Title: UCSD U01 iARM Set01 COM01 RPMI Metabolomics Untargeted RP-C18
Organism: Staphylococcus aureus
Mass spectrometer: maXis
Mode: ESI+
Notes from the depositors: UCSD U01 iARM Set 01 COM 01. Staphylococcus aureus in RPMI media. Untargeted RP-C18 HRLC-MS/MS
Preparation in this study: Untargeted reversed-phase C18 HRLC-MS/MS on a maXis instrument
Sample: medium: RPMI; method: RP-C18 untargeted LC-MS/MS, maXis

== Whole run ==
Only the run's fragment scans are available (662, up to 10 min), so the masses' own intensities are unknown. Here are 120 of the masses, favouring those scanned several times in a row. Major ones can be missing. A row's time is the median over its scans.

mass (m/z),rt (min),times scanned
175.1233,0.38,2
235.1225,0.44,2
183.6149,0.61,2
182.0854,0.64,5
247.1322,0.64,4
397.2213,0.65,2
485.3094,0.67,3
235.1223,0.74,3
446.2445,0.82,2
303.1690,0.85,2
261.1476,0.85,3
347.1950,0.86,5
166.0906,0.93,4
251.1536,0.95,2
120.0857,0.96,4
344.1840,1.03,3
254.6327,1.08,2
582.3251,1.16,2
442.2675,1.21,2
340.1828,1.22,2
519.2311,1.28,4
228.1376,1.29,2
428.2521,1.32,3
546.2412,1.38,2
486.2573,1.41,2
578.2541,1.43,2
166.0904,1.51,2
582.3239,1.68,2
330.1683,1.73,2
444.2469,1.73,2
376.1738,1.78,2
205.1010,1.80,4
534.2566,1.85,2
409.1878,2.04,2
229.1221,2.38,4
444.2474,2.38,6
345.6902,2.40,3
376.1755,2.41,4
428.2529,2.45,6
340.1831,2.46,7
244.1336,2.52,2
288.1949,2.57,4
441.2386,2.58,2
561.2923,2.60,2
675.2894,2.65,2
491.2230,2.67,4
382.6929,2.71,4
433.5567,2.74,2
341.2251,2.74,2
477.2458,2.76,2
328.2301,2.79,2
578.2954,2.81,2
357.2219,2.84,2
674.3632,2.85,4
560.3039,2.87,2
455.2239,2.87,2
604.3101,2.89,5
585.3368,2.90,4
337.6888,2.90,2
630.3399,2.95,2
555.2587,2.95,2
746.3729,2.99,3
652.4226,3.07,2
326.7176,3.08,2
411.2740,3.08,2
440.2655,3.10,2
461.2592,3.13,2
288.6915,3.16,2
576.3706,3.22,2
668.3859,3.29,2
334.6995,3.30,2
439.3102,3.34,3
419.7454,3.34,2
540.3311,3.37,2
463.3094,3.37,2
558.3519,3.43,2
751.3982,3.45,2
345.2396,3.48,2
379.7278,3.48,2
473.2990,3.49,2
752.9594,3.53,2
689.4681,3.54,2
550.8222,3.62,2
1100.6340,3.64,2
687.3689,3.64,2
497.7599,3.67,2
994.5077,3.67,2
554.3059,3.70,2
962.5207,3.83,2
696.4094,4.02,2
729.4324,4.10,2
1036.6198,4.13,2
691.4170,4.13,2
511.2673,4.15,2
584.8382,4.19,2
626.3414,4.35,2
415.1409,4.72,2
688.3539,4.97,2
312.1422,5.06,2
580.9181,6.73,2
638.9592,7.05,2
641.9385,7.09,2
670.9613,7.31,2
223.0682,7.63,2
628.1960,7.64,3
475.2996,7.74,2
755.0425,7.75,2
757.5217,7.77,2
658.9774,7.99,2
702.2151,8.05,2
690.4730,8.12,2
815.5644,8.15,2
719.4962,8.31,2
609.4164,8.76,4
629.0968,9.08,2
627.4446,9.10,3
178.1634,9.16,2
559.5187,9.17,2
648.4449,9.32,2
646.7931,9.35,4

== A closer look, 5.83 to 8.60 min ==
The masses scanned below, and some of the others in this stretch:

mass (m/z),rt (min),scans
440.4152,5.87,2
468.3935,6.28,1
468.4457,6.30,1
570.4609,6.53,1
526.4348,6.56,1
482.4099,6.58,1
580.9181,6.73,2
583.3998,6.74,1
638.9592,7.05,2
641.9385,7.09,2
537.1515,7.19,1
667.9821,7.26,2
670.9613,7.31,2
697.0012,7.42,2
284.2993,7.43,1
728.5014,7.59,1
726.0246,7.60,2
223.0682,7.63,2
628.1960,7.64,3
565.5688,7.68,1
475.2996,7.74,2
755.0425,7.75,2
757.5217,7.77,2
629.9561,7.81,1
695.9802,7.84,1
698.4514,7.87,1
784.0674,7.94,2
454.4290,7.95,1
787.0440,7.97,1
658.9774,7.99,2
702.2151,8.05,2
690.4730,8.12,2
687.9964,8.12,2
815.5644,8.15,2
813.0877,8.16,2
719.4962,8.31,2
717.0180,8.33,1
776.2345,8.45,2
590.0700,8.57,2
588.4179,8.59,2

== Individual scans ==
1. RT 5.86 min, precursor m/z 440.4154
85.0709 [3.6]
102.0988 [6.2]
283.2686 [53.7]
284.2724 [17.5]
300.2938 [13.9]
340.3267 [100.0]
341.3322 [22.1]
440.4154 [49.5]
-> Best ion formula, uncertain: C27H54NO3+. This scan alone may not settle the call. Some main peaks are unassigned, so the spectrum may be mixed.

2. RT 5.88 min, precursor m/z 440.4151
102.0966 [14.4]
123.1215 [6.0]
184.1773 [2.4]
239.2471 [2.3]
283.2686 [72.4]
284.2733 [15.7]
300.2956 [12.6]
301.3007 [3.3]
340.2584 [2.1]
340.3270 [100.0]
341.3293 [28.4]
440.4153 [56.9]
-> Best ion formula, uncertain: C27H54NO3+. This scan alone may not settle the call. Some main peaks are unassigned, so the spectrum may be mixed.

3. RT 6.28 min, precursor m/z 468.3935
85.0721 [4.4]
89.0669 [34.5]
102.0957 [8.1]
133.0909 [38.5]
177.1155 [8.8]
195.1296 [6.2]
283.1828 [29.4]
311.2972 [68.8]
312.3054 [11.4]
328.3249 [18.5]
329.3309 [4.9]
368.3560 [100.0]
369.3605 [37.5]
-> Best ion formula, uncertain: C24H54NO7+. This scan alone may not settle the call.

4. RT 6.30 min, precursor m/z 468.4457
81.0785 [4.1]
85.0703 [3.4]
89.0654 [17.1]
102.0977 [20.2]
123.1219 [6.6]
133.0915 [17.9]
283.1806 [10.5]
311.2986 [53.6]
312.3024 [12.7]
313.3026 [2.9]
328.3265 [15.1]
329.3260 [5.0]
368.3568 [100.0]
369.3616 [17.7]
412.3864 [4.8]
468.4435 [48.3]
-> Best ion formula, uncertain: C29H58NO3+. This spectrum alone may not be enough to confirm it.

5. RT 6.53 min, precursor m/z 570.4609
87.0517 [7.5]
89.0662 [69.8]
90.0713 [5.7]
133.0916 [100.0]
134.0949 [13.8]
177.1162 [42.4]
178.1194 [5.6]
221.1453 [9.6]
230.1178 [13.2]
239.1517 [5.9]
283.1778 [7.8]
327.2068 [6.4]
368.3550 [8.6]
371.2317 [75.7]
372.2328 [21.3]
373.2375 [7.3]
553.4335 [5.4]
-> Best ion formula, uncertain: C29H64NO9+. This scan alone may not settle the call. Some main peaks are unassigned, so the spectrum may be mixed.

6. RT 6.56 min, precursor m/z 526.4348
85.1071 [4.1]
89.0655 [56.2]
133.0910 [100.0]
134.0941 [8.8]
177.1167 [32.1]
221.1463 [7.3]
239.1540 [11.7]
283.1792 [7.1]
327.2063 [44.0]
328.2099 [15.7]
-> Best ion formula, uncertain: C27H60NO8+. This spectrum alone may not be enough to confirm it. Some main peaks are unassigned, so the spectrum may be mixed.

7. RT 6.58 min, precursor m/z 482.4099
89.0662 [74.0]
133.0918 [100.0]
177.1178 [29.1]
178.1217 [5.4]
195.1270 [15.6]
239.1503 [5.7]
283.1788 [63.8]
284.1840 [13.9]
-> Best ion formula, uncertain: C25H56NO7+. This scan alone may not settle the call. Some main peaks are unassigned, so the spectrum may be mixed.

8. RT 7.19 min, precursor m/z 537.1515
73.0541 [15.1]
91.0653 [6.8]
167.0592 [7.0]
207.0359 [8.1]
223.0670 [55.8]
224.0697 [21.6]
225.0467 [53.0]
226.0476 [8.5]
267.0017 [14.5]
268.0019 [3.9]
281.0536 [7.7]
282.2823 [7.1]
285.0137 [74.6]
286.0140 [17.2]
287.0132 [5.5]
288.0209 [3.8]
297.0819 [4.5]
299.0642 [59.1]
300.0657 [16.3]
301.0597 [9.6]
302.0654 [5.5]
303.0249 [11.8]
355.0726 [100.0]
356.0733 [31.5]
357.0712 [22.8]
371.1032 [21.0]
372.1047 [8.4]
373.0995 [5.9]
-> Likely siloxane background ion. Estimated probability 0.95.

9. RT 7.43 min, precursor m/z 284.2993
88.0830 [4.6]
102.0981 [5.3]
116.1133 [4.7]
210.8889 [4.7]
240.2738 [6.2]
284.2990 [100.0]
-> Likely inorganic or metal-containing ion. This scan alone may not settle the call. Estimated probability 0.78.

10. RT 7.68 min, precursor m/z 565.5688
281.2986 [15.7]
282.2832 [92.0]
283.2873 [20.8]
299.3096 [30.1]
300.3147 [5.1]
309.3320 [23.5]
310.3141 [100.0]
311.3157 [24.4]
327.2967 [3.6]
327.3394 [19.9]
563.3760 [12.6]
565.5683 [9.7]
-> Best ion formula, uncertain: C36H73N2O2+. This spectrum alone may not be enough to confirm it. Some main peaks are unassigned, so the spectrum may be mixed.

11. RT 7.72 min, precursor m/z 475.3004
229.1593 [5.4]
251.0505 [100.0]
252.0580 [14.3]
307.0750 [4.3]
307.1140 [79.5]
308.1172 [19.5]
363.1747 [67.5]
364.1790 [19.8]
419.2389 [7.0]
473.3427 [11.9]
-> Ion C28H44O4P+, likely [M+H]+ of C28H43O4P; structure open.

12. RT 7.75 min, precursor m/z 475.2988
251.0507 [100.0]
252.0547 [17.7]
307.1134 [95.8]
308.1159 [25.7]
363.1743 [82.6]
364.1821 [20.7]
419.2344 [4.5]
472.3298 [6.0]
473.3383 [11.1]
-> Ion C28H44O4P+, likely [M+H]+ of C28H43O4P; structure open.

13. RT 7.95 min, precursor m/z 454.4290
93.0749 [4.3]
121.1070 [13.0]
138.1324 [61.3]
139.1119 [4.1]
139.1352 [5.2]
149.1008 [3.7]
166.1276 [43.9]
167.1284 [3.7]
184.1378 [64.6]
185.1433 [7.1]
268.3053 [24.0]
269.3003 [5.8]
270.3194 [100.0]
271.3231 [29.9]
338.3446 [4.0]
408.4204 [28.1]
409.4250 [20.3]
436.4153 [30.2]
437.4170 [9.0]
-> Precursor loses H2O to 436.4153, CH2O2 to 408.4204.

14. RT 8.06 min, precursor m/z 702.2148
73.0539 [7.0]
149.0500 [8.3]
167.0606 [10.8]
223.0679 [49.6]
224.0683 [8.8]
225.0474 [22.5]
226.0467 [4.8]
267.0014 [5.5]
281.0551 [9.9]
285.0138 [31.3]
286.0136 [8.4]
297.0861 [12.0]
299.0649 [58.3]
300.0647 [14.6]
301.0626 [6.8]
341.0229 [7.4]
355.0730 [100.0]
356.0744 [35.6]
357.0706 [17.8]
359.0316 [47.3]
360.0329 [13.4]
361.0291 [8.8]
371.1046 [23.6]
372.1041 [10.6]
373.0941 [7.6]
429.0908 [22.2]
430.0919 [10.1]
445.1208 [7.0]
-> Likely siloxane background ion. Estimated probability 0.95.

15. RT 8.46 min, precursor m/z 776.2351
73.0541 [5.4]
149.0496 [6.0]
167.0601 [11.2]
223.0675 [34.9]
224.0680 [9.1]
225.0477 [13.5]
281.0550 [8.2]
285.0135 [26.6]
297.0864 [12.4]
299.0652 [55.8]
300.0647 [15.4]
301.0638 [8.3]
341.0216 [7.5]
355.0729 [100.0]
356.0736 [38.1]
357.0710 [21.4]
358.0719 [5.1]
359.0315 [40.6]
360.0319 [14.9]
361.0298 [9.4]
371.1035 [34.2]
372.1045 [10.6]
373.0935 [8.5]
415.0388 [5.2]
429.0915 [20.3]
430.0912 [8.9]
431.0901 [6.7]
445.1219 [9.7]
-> Likely siloxane background ion. Estimated probability 0.95.

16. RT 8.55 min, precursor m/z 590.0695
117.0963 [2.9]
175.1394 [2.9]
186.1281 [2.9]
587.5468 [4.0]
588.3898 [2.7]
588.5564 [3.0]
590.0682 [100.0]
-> Likely inorganic or metal-containing ion. This scan alone may not settle the call. Estimated probability 0.78.

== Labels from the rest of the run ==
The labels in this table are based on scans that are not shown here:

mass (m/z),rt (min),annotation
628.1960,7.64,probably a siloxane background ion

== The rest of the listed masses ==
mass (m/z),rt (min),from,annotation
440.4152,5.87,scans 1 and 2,tentatively C27H54NO3+ (the spectrum may be mixed)
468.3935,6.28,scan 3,tentatively C24H54NO7+
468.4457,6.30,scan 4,tentatively C29H58NO3+
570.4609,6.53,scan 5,tentatively C29H64NO9+ (the spectrum may be mixed)
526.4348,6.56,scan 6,tentatively C27H60NO8+ (the spectrum may be mixed)
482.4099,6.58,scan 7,tentatively C25H56NO7+ (the spectrum may be mixed)
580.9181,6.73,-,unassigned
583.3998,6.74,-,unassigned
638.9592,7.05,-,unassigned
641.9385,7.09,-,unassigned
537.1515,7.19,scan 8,probably a siloxane background ion
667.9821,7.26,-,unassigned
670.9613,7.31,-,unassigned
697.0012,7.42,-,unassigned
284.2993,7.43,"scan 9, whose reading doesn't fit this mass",unassigned
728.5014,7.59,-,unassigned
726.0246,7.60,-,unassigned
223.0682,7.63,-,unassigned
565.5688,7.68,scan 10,tentatively C36H73N2O2+ (the spectrum may be mixed)
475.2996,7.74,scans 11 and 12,probably C28H43O4P [M+H]+
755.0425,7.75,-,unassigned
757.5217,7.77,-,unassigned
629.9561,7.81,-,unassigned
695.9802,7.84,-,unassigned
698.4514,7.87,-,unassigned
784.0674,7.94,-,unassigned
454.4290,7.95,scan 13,unassigned
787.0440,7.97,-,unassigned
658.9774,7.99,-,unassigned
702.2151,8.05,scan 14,probably a siloxane background ion
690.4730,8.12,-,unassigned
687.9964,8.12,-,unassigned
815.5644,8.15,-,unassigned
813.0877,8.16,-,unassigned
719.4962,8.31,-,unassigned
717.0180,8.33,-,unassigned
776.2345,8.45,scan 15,probably a siloxane background ion
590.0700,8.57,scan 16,probably an inorganic or metal-containing ion
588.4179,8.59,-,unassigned